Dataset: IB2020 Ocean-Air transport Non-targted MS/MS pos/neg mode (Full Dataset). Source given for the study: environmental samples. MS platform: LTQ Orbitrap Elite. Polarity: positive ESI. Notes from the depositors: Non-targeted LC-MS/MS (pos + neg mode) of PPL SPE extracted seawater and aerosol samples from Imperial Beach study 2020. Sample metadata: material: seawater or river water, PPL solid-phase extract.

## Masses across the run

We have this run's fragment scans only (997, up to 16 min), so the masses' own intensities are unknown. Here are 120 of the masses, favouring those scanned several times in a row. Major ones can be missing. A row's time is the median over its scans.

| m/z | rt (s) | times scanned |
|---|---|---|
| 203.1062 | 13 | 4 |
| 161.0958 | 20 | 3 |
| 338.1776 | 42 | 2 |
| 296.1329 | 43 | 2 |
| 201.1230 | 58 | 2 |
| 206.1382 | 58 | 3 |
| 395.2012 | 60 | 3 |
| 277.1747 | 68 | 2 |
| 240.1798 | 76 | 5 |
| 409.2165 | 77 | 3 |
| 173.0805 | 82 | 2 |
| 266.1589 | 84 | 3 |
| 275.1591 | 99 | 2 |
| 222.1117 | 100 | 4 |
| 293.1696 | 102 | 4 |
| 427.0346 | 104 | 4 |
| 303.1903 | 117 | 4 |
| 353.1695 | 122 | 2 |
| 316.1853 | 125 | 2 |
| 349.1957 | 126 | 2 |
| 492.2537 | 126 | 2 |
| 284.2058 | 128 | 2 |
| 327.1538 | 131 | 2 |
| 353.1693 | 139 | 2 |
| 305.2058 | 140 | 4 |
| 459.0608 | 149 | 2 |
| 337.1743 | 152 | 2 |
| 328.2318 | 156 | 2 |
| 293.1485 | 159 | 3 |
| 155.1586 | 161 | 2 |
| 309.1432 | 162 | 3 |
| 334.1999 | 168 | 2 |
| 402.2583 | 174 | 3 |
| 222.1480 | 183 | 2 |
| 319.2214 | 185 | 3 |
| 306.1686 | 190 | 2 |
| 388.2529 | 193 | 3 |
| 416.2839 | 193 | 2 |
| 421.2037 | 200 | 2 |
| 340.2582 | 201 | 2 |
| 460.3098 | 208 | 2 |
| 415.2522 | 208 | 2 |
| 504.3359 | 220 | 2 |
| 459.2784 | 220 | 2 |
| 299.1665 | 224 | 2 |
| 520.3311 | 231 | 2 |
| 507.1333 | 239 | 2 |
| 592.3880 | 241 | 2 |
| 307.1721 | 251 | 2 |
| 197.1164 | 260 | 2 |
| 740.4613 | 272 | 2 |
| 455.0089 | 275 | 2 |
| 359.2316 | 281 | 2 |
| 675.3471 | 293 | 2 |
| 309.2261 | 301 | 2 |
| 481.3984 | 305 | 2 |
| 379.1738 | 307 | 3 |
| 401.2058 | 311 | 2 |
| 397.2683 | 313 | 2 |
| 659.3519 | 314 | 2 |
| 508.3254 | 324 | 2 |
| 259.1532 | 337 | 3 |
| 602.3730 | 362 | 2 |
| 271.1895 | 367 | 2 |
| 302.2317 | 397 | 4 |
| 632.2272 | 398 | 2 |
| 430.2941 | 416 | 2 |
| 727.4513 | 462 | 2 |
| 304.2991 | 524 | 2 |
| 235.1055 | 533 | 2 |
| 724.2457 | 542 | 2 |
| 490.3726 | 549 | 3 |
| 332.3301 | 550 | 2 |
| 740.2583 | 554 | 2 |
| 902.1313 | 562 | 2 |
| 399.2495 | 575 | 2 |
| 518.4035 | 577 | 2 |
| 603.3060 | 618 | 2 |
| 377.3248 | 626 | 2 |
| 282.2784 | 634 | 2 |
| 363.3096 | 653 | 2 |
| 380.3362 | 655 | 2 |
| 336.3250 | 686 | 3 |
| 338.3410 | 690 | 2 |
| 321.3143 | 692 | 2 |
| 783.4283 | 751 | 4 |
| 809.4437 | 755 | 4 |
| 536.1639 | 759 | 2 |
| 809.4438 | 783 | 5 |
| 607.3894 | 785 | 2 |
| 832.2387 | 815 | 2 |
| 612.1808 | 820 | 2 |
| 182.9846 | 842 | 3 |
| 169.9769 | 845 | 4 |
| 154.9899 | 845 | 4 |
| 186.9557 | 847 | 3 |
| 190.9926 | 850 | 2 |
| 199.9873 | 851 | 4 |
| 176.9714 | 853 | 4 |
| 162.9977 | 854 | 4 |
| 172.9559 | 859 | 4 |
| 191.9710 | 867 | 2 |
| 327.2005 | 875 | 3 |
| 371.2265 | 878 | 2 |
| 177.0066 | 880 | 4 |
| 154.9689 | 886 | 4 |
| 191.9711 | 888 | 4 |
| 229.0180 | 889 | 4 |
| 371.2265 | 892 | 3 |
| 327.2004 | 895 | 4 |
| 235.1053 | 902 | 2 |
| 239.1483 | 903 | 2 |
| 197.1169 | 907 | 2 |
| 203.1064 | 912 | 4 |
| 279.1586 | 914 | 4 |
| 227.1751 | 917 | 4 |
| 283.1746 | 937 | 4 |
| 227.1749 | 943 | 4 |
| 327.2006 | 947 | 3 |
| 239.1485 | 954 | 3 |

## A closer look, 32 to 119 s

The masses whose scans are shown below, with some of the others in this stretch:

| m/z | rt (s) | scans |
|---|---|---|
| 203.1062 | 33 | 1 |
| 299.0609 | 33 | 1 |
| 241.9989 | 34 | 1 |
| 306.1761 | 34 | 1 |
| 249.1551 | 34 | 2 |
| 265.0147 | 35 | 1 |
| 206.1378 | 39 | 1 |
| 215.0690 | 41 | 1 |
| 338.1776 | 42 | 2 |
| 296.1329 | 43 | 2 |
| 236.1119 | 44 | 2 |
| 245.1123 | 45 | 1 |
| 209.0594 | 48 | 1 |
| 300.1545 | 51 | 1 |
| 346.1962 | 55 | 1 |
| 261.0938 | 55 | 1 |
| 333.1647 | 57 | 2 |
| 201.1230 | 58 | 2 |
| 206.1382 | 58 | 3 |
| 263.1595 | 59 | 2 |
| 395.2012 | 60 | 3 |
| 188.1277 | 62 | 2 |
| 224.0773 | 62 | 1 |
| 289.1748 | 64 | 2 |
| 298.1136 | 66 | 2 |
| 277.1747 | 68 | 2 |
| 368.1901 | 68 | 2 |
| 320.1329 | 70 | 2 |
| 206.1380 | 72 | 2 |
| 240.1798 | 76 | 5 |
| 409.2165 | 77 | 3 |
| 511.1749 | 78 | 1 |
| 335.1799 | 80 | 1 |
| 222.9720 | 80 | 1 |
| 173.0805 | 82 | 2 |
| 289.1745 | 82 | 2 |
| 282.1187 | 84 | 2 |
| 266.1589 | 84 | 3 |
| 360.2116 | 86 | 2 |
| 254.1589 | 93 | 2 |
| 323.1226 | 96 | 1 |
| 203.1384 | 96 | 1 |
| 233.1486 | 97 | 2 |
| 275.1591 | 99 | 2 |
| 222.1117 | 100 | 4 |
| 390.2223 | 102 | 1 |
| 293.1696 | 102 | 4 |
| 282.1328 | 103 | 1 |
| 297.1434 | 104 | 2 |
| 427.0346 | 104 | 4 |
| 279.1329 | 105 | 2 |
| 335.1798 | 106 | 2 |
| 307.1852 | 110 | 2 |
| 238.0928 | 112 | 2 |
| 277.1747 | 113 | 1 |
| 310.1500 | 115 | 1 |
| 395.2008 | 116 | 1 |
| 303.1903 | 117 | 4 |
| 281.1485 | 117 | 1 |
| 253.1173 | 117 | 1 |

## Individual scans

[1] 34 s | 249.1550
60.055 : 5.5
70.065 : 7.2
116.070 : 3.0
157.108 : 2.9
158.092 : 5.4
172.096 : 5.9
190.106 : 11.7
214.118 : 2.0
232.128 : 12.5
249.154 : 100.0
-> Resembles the [M+H]+ spectrum of a known compound (CCCOC(=O)C(N)CCCN=C(N)N, m/z 217.1659); the precursor differs by +O2. Likely C9H20N4O4, observed as [M+H]+. Suggests two more oxygens. The link is tentative.
Fragment ions:
  70.065 C4H8N+
  116.070 C5H10NO2+
  157.108 C6H13N4O+
  158.092 C6H12N3O2+
  190.106 C8H16NO4+
  232.128 C9H18N3O4+
  249.154 C9H21N4O4+ precursor

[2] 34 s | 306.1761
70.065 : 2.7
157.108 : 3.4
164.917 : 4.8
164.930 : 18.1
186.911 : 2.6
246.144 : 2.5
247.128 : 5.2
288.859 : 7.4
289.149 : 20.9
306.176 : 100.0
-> Ion formula probably C11H24N5O5+.

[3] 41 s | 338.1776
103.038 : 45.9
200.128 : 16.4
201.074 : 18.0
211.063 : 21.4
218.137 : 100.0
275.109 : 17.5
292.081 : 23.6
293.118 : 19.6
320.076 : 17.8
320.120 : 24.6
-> Mass differences fit C2H7N to 293.118. Small ions: 103.038 C4H7O3+. No confident formula. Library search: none.

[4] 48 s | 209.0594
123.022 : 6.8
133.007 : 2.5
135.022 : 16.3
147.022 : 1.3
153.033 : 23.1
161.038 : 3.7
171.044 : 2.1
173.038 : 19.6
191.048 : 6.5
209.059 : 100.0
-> The ion is best explained as C14H9O2+.
Fragment ions:
  171.044 C11H7O2+
  209.059 C14H9O2+ precursor

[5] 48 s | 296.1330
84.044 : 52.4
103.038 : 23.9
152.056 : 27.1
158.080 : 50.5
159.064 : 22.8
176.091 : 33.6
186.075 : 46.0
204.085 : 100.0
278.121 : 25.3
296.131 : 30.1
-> Tentatively bis(2,3-dihydroxypropyl) (2S)-2-aminopentanedioate, NC(CCC(=O)OCC(O)CO)C(=O)OCC(O)CO (C11H21NO8, [M+H]+). Class: Carboxylic acids and derivatives.
Fragment ions:
  84.044 C4H6NO+
  103.038 C4H7O3+
  158.080 C7H12NO3+
  159.064 C7H11O4+
  176.091 C7H14NO4+
  186.075 C8H12NO4+
  204.085 C8H14NO5+
  278.121 C11H20NO7+
  296.131 C11H22NO8+ precursor
Structure candidates for C11H21NO8 [M+H]+, most likely first:
  bis(2,3-dihydroxypropyl) (2S)-2-aminopentanedioate, NC(CCC(=O)OCC(O)CO)C(=O)OCC(O)CO (0.63)
  none of these (0.37)

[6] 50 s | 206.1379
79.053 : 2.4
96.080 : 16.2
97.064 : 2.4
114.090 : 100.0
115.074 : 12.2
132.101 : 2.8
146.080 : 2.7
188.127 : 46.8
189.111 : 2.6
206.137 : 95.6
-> Likely formula C9H19NO4 ([M+H]+, ion C9H20NO4+).
Fragment ions:
  96.080 C6H10N+
  114.090 C6H12NO+
  115.074 C6H11O2+
  188.127 C9H18NO3+
  206.137 C9H20NO4+ precursor
Structure candidates for C9H19NO4 [M+H]+, most likely first:
  NCCCCCC(=O)OCC(O)CO (in silico) (0.09)
  NCCCCCC(=O)OC(CO)CO (in silico) (0.07)
  none of these (0.84)

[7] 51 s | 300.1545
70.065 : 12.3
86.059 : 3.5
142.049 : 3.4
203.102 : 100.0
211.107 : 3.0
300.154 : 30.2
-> Likely formula C13H21N3O5 ([M+H]+, ion C13H22N3O5+). Class: Carboxylic acids and derivatives.
Fragment ions:
  70.065 C4H8N+
  203.102 C8H15N2O4+
  300.154 C13H22N3O5+ precursor
Structure candidates for C13H21N3O5 [M+H]+, most likely first:
  CC(NC(=O)C1CC(O)CN1C(=O)C1CCCN1)C(=O)O (in silico) (0.21)
  none of these (0.79)

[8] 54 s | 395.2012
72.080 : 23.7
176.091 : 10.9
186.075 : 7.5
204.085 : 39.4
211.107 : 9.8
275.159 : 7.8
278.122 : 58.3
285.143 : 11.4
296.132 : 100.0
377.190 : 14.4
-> Likely formula C16H30N2O9 ([M+H]+, ion C16H31N2O9+). Class: Carboxylic acids and derivatives.
Fragment ions:
  72.080 C4H10N+
  176.091 C7H14NO4+
  186.075 C8H12NO4+
  204.085 C8H14NO5+
  211.107 C10H15N2O3+
  275.159 C12H23N2O5+
  278.122 C11H20NO7+
  285.143 C13H21N2O5+
  296.132 C11H22NO8+
  377.190 C16H29N2O8+
Structure candidates for C16H30N2O9 [M+H]+, most likely first:
  CC(C)C(N)C(=O)NC(CCC(=O)OCC(O)CO)C(=O)OCC(O)CO (in silico) (0.20)
  none of these (0.80)

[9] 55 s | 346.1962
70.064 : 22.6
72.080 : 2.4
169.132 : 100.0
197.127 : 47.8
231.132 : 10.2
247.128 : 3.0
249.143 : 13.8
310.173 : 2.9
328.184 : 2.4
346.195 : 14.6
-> Likely formula C15H27N3O6 ([M+H]+, ion C15H28N3O6+). Class: Carboxylic acids and derivatives.
Fragment ions:
  70.064 C4H8N+
  169.132 C9H17N2O+
  197.127 C10H17N2O2+
  231.132 C10H19N2O4+
  249.143 C10H21N2O5+
  346.195 C15H28N3O6+ precursor
Structure candidates for C15H27N3O6 [M+H]+, most likely first:
  CC(C)C(NC(=O)C1CCCN1)C(=O)NCC(=O)OCC(O)CO (in silico) (0.12)
  none of these (0.88)

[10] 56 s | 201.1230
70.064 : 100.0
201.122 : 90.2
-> Likely formula C9H16N2O3 ([M+H]+, ion C9H17N2O3+). Class: Carboxylic acids and derivatives.
Fragment ions:
  70.064 C4H8N+
  201.122 C9H17N2O3+ precursor

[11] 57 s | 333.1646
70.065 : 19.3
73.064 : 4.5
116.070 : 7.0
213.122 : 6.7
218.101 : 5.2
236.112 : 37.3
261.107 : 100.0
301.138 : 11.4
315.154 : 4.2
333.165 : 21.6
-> Ion formula probably C14H25N2O7+.
Fragment ions:
  70.065 C4H8N+
  73.064 C4H9O+
  116.070 C5H10NO2+
  213.122 C10H17N2O3+
  218.101 C9H16NO5+
  236.112 C9H18NO6+
  261.107 C10H17N2O6+
  301.138 C13H21N2O6+
  315.154 C14H23N2O6+
  333.165 C14H25N2O7+ precursor

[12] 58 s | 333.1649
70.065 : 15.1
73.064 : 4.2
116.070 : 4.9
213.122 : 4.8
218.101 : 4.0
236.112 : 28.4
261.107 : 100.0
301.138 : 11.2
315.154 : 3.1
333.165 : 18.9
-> Ion formula probably C14H25N2O7+.
Fragment ions:
  70.065 C4H8N+
  73.064 C4H9O+
  116.070 C5H10NO2+
  213.122 C10H17N2O3+
  236.112 C9H18NO6+
  261.107 C10H17N2O6+
  301.138 C13H21N2O6+
  333.165 C14H25N2O7+ precursor

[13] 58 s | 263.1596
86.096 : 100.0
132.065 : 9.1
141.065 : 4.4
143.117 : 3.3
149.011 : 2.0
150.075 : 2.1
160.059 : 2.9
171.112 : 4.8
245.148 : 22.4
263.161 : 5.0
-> Likely formula C11H22N2O5 ([M+H]+, ion C11H23N2O5+). Class: Carboxylic acids and derivatives.
Fragment ions:
  86.096 C5H12N+
  132.065 C5H10NO3+
  141.065 C6H9N2O2+
  171.112 C8H15N2O2+
  245.148 C11H21N2O4+
  263.161 C11H23N2O5+ precursor
Structure candidates for C11H22N2O5 [M+H]+, most likely first:
  CCC(C)C(N)C(=O)NCC(=O)OCC(O)CO (in silico) (0.08)
  CC(C)CC(N)C(=O)NCC(=O)OCC(O)CO (in silico) (0.06)
  none of these (0.86)

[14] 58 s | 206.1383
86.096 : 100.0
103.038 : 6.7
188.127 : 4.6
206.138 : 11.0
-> Composition C9H20NO4+; not identified further. Class: Carboxylic acids and derivatives.
Fragment ions:
  86.096 C5H12N+
  103.038 C4H7O3+
  188.127 C9H18NO3+
  206.138 C9H20NO4+ precursor

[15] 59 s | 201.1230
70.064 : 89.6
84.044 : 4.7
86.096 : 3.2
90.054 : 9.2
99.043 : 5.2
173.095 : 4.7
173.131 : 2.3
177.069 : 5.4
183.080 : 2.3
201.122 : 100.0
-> Likely formula C9H16N2O3 ([M+H]+, ion C9H17N2O3+). Class: Carboxylic acids and derivatives.
Fragment ions:
  70.064 C4H8N+
  84.044 C4H6NO+
  90.054 C3H8NO2+
  99.043 C5H7O2+
  201.122 C9H17N2O3+ precursor

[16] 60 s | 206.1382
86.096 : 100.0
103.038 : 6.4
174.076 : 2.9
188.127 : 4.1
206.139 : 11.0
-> Composition C9H20NO4+; not identified further. Class: Carboxylic acids and derivatives.
Fragment ions:
  86.096 C5H12N+
  103.038 C4H7O3+
  188.127 C9H18NO3+
  206.139 C9H20NO4+ precursor

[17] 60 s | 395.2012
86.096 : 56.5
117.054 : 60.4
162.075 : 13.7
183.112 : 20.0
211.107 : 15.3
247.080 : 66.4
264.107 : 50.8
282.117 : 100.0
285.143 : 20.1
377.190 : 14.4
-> Likely formula C16H30N2O9 ([M+H]+, ion C16H31N2O9+). Class: Carboxylic acids and derivatives.
Fragment ions:
  86.096 C5H12N+
  117.054 C5H9O3+
  162.075 C6H12NO4+
  183.112 C9H15N2O2+
  211.107 C10H15N2O3+
  247.080 C10H15O7+
  264.107 C10H18NO7+
  282.117 C10H20NO8+
  285.143 C13H21N2O5+
  377.190 C16H29N2O8+
Structure candidates for C16H30N2O9 [M+H]+, most likely first:
  CC(C)CC(N)C(=O)NC(CC(=O)OCC(O)CO)C(=O)OCC(O)CO (in silico) (0.13)
  CCC(C)C(N)C(=O)NC(CC(=O)OCC(O)CO)C(=O)OCC(O)CO (in silico) (0.03)
  none of these (0.84)

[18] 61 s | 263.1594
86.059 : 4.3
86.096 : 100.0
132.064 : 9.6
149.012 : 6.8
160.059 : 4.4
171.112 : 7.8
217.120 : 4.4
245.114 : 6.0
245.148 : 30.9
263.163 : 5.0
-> Likely formula C11H22N2O5 ([M+H]+, ion C11H23N2O5+). Class: Carboxylic acids and derivatives.
Fragment ions:
  86.059 C4H8NO+
  86.096 C5H12N+
  132.064 C5H10NO3+
  160.059 C6H10NO4+
  171.112 C8H15N2O2+
  245.148 C11H21N2O4+
Structure candidates for C11H22N2O5 [M+H]+, most likely first:
  CCC(C)C(N)C(=O)NCC(=O)OCC(O)CO (in silico) (0.08)
  CC(C)CC(N)C(=O)NCC(=O)OCC(O)CO (in silico) (0.06)
  none of these (0.86)

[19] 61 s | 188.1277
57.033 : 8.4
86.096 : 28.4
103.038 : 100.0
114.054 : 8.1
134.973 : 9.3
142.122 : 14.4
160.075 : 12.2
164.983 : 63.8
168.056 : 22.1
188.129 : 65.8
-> Comes out with scan 6, and the two masses fit one molecule, C9H19NO4, as [M+H]+ there and [M+H-H2O]+ here. That would make the ion C9H18NO3+.
Fragment ions:
  57.033 C3H5O+
  86.096 C5H12N+
  103.038 C4H7O3+
  114.054 C5H8NO2+
  142.122 C8H16NO+
  188.129 C9H18NO3+ precursor

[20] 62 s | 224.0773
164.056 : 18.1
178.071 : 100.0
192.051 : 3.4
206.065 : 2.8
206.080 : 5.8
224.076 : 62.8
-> Likely formula C8H9N5O3 ([M+H]+, ion C8H10N5O3+).
Fragment ions:
  164.056 C6H6N5O+
  178.071 C7H8N5O+
  224.076 C8H10N5O3+ precursor
Structure candidates for C8H9N5O3 [M+H]+, most likely first:
  2-[(6-oxo-1,7-dihydropurin-2-yl)amino]propanoic acid, CC(Nc1nc2nc[nH]c2c(=O)[nH]1)C(=O)O (0.34)
  3-hydroxy-2-(7H-purin-6-ylamino)propanoic acid, O=C(O)C(CO)Nc1ncnc2nc[nH]c12 (0.08)
  2-[(3-hydroxy-2-oxopropyl)amino]-1,7-dihydropurin-6-one, O=C(CO)CNc1nc2nc[nH]c2c(=O)[nH]1 (0.08)
  O=C(O)C(O)CNc1ncnc2nc[nH]c12 (in silico) (0.04)
  none of these (0.46)

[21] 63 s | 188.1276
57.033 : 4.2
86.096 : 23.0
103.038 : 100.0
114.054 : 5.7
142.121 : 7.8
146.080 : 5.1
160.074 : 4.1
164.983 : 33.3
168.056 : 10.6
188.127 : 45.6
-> This mass peaks at the same time as that of scan 6, and the two masses fit one molecule, C9H19NO4, as [M+H]+ there and [M+H-H2O]+ here. So this ion is probably C9H18NO3+.
Fragment ions:
  57.033 C3H5O+
  86.096 C5H12N+
  103.038 C4H7O3+
  114.054 C5H8NO2+
  142.121 C8H16NO+
  146.080 C6H12NO3+
  188.127 C9H18NO3+ precursor

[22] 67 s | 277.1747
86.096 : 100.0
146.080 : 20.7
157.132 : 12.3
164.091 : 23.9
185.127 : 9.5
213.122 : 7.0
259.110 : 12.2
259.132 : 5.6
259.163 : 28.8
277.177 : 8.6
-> Likely formula C12H24N2O5 ([M+H]+, ion C12H25N2O5+). Class: Carboxylic acids and derivatives.
Fragment ions:
  86.096 C5H12N+
  146.080 C6H12NO3+
  157.132 C8H17N2O+
  164.091 C6H14NO4+
  185.127 C9H17N2O2+
  213.122 C10H17N2O3+
  259.163 C12H23N2O4+
Structure candidates for C12H24N2O5 [M+H]+, most likely first:
  CCC(C)C(N)C(=O)NC(C)C(=O)OCC(O)CO (in silico) (0.05)
  CC(C)CC(N)C(=O)NC(C)C(=O)OCC(O)CO (in silico) (0.05)
  none of these (0.90)

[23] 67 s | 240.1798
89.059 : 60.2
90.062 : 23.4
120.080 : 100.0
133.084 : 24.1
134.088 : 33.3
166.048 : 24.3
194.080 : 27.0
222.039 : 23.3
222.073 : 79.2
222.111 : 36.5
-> Composition C10H26NO5+; not identified further. This scan alone may not settle the call.

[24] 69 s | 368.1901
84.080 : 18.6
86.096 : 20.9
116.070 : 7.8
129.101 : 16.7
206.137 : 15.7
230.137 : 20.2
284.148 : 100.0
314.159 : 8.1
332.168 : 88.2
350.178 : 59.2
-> Likely formula C15H29NO9 ([M+H]+, ion C15H30NO9+).
Fragment ions:
  84.080 C5H10N+
  86.096 C5H12N+
  116.070 C5H10NO2+
  206.137 C9H20NO4+
  230.137 C11H20NO4+
  284.148 C14H22NO5+
  314.159 C15H24NO6+
  332.168 C15H26NO7+
  350.178 C15H28NO8+

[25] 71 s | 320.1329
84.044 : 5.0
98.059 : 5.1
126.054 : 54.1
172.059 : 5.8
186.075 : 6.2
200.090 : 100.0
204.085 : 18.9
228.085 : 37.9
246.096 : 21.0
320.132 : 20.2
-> Composition C13H22NO8+; not identified further.
Fragment ions:
  84.044 C4H6NO+
  98.059 C5H8NO+
  126.054 C6H8NO2+
  172.059 C7H10NO4+
  186.075 C8H12NO4+
  200.090 C9H14NO4+
  204.085 C8H14NO5+
  228.085 C10H14NO5+
  246.096 C10H16NO6+
  320.132 C13H22NO8+ precursor

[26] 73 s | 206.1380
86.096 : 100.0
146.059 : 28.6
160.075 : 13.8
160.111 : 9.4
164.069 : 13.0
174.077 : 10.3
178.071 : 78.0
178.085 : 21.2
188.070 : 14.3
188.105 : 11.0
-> Ion formula probably C9H20NO4+.

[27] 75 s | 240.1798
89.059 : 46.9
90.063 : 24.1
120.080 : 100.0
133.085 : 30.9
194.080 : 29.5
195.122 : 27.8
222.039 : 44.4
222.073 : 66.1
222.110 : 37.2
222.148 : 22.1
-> Ion formula probably C10H26NO5+.

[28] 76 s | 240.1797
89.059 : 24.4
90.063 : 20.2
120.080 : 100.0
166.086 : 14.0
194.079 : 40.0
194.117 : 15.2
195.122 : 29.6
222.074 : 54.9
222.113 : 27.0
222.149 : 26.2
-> Composition C10H26NO5+; not identified further. This scan alone may not settle the call.

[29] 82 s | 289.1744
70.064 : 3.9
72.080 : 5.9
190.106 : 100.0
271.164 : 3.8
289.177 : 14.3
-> Likely formula C13H24N2O5 ([M+H]+, ion C13H25N2O5+). Class: Carboxylic acids and derivatives.
Fragment ions:
  72.080 C4H10N+
  190.106 C8H16NO4+
  289.177 C13H25N2O5+ precursor
Structure candidates for C13H24N2O5 [M+H]+, most likely first:
  CC(C)C(N)C(=O)N1CCCC1C(=O)OCC(O)CO (in silico) (0.23)
  none of these (0.77)

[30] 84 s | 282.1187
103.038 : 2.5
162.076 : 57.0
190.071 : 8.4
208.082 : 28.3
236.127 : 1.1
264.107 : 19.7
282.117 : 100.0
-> Composition C11H16N5O4+; not identified further. Class: Carboxylic acids and derivatives.
Fragment ions:
  103.038 C4H7O3+
  162.076 C7H8N5+
  190.071 C8H8N5O+
  208.082 C8H10N5O2+
  264.107 C11H14N5O3+
  282.117 C11H16N5O4+ precursor

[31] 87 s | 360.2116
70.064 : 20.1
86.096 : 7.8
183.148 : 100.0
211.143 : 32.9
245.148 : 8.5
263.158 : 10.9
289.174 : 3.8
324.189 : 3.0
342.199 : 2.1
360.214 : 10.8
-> Likely formula C16H29N3O6 ([M+H]+, ion C16H30N3O6+). Class: Carboxylic acids and derivatives.
Fragment ions:
  70.064 C4H8N+
  86.096 C5H12N+
  183.148 C10H19N2O+
  211.143 C11H19N2O2+
  245.148 C11H21N2O4+
  263.158 C11H23N2O5+
  360.214 C16H30N3O6+ precursor

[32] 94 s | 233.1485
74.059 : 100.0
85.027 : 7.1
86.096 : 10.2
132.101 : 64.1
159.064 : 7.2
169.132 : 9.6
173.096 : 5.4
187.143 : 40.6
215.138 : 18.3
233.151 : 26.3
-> Likely formula C10H20N2O4 ([M+H]+, ion C10H21N2O4+). Class: Carboxylic acids and derivatives.
Fragment ions:
  74.059 C3H8NO+
  85.027 C4H5O2+
  86.096 C5H12N+
  132.101 C6H14NO2+
  159.064 C7H11O4+
  169.132 C9H17N2O+
  187.143 C9H19N2O2+
  215.138 C10H19N2O3+
  233.151 C10H21N2O4+ precursor

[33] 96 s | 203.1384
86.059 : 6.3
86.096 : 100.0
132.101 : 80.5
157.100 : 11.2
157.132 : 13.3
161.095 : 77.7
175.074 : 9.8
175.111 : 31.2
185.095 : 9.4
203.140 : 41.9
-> Likely formula C9H18N2O3 ([M+H]+, ion C9H19N2O3+). Class: Carboxylic acids and derivatives.
Fragment ions:
  86.059 C4H8NO+
  86.096 C5H12N+
  132.101 C6H14NO2+
  157.132 C8H17N2O+
  203.140 C9H19N2O3+ precursor
Structure candidates for C9H18N2O3 [M+H]+, most likely first:
  Ala-Leu, CC(C)CC(NC(=O)C(C)N)C(=O)O (0.35)
  Ala-Ile, CCC(C)C(NC(=O)C(C)N)C(=O)O (0.31)
  none of these (0.34)

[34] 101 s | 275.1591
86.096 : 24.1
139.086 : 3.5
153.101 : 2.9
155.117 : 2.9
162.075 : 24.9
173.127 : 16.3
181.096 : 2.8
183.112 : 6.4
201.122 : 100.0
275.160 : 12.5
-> Likely formula C12H22N2O5 ([M+H]+, ion C12H23N2O5+). Class: Carboxylic acids and derivatives.
Fragment ions:
  86.096 C5H12N+
  162.075 C6H12NO4+
  173.127 C8H17N2O2+
  183.112 C9H15N2O2+
  201.122 C9H17N2O3+
  275.160 C12H23N2O5+ precursor

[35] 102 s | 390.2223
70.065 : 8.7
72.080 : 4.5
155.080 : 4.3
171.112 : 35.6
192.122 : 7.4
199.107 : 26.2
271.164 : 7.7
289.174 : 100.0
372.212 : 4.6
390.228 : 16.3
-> Likely formula C17H31N3O7 ([M+H]+, ion C17H32N3O7+). Class: Polypeptides.
Fragment ions:
  70.065 C4H8N+
  72.080 C4H10N+
  155.080 C7H11N2O2+
  171.112 C8H15N2O2+
  192.122 C8H18NO4+
  199.107 C9H15N2O3+
  271.164 C13H23N2O4+
  289.174 C13H25N2O5+
  372.212 C17H30N3O6+
Structure candidates for C17H31N3O7 [M+H]+, most likely first:
  CC(C)C(NC(=O)C1CCCN1C(=O)C(N)C(C)O)C(=O)OCC(O)CO (in silico) (0.20)
  none of these (0.80)

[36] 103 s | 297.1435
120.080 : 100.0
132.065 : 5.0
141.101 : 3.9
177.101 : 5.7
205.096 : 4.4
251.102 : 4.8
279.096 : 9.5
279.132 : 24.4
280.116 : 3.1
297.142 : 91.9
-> Likely formula C14H20N2O5 ([M+H]+, ion C14H21N2O5+). Class: Carboxylic acids and derivatives.
Fragment ions:
  120.080 C8H10N+
  132.065 C5H10NO3+
  177.101 C10H13N2O+
  205.096 C11H13N2O2+
  279.132 C14H19N2O4+
  297.142 C14H21N2O5+ precursor
Structure candidates for C14H20N2O5 [M+H]+, most likely first:
  NC(Cc1ccccc1)C(=O)NCC(=O)OCC(O)CO (in silico) (0.22)
  none of these (0.78)

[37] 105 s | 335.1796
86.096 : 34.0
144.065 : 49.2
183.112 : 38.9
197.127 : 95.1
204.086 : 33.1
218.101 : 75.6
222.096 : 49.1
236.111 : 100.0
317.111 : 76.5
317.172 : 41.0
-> Likely formula C14H26N2O7 ([M+H]+, ion C14H27N2O7+). Class: Carboxylic acids and derivatives.
Fragment ions:
  86.096 C5H12N+
  144.065 C6H10NO3+
  183.112 C9H15N2O2+
  197.127 C10H17N2O2+
  204.086 C8H14NO5+
  218.101 C9H16NO5+
  222.096 C8H16NO6+
  236.111 C9H18NO6+

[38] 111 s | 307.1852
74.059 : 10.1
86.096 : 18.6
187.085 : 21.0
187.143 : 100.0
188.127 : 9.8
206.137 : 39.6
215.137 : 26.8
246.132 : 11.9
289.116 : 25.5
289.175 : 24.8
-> Likely formula C13H26N2O6 ([M+H]+, ion C13H27N2O6+). Class: Carboxylic acids and derivatives.
Fragment ions:
  74.059 C3H8NO+
  86.096 C5H12N+
  187.143 C9H19N2O2+
  188.127 C9H18NO3+
  206.137 C9H20NO4+
  215.137 C10H19N2O3+
  246.132 C11H20NO5+
  289.175 C13H25N2O5+

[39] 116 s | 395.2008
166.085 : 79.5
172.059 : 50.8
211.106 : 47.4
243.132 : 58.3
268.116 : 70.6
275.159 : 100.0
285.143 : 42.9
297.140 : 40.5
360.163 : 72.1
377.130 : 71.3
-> Likely formula C16H30N2O9 ([M+H]+, ion C16H31N2O9+). Class: Carboxylic acids and derivatives.
Fragment ions:
  166.085 C9H12NO2+
  172.059 C7H10NO4+
  211.106 C10H15N2O3+
  243.132 C11H19N2O4+
  268.116 C13H18NO5+
  275.159 C12H23N2O5+
  285.143 C13H21N2O5+
  360.163 C16H26NO8+
Structure candidates for C16H30N2O9 [M+H]+, most likely first:
  CC(C)CC(NC(=O)C(N)CC(=O)OCC(O)CO)C(=O)OCC(O)CO (in silico) (0.10)
  none of these (0.90)

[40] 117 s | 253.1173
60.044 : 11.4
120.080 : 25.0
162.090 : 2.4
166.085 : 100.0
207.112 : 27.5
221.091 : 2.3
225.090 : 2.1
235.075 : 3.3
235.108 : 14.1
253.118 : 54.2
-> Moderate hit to Ser-phe, NC(CO)C(=O)NC(Cc1ccccc1)C(=O)O; C12H16N2O4 as [M+H]+. The formula is firmer than the structure. Compound class: Organic acids and derivatives > Carboxylic acids and derivatives.
Fragment ions:
  60.044 C2H6NO+
  120.080 C8H10N+
  162.090 C10H12NO+
  166.085 C9H12NO2+
  207.112 C11H15N2O2+
  253.118 C12H17N2O4+ precursor

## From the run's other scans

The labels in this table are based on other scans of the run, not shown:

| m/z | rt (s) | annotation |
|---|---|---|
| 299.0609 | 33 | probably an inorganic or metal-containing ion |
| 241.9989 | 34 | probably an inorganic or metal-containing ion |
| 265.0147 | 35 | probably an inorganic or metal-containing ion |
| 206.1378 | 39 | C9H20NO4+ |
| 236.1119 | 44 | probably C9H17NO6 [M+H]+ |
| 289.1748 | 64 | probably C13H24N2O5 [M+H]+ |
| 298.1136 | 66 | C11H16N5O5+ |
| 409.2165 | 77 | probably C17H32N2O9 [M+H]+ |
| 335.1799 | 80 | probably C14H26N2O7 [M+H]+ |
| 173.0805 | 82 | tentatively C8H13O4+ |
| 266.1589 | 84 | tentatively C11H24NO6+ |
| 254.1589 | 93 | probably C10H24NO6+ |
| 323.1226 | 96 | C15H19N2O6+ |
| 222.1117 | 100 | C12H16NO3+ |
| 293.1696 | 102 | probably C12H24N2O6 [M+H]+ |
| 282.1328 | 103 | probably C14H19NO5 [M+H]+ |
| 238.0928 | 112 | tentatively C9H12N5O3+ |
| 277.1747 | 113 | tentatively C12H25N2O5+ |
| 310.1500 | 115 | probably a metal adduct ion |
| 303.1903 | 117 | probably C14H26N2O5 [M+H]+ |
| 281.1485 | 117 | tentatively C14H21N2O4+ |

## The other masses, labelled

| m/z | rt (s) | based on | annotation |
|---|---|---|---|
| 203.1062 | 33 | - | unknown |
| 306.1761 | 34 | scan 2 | tentatively C11H24N5O5+ |
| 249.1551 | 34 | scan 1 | probably C9H20N4O4 [M+H]+ |
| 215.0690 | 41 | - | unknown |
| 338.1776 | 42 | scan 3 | unknown |
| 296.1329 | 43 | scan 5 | tentatively bis(2,3-dihydroxypropyl) (2S)-2-aminopentanedioate, C11H21NO8 [M+H]+ |
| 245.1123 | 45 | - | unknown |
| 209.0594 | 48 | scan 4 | C14H9O2+ |
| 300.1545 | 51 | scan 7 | probably C13H21N3O5 [M+H]+ |
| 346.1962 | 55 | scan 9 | probably C15H27N3O6 [M+H]+ |
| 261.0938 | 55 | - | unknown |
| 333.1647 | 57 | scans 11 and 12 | tentatively C14H25N2O7+ |
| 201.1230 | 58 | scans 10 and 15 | probably C9H16N2O3 [M+H]+ |
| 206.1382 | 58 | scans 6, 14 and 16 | probably C9H19NO4 [M+H]+ |
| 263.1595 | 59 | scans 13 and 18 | probably C11H22N2O5 [M+H]+ |
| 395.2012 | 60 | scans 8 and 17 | probably C16H30N2O9 [M+H]+ |
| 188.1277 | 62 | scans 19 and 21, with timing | probably [M+H-H2O]+ of the molecule that gives 206.1382 (C9H19NO4) |
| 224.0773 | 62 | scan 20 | probably C8H9N5O3 [M+H]+ |
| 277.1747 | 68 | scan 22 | probably C12H24N2O5 [M+H]+ |
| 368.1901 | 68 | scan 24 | probably C15H29NO9 [M+H]+ |
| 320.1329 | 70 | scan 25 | C13H22NO8+ |
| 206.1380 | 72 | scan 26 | tentatively C9H20NO4+ |
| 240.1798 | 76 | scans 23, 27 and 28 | probably C10H26NO5+ |
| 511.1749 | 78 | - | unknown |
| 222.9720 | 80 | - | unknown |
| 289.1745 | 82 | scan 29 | probably C13H24N2O5 [M+H]+ |
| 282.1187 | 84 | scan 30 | C11H16N5O4+ |
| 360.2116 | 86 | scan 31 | probably C16H29N3O6 [M+H]+ |
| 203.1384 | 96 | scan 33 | probably C9H18N2O3 [M+H]+ |
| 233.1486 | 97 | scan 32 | probably C10H20N2O4 [M+H]+ |
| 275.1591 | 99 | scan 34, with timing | probably [M+H-H2O]+ of the molecule that gives 293.1696 (C12H24N2O6) |
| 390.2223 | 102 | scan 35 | probably C17H31N3O7 [M+H]+ |
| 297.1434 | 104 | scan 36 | probably C14H20N2O5 [M+H]+ |
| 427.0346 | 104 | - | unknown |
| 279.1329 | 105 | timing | probably [M+H-H2O]+ of the molecule that gives 297.1434 (C14H20N2O5) |
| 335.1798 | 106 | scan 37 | probably C14H26N2O7 [M+H]+ |
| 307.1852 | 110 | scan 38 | probably C13H26N2O6 [M+H]+ |
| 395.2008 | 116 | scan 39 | probably C16H30N2O9 [M+H]+ |
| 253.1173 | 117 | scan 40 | tentatively Ser-phe or an isomer, C12H16N2O4 [M+H]+ |

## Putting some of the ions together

- At 58 s, 2 masses probably come from one molecule, C9H19NO4: 206.1382 [M+H]+ and 188.1277 [M+H-H2O]+.
- At 102 s, 2 masses probably come from one molecule, C12H24N2O6: 293.1696 [M+H]+ and 275.1591 [M+H-H2O]+.
- At 104 s, 2 masses probably come from one molecule, C14H20N2O5: 297.1434 [M+H]+ and 279.1329 [M+H-H2O]+.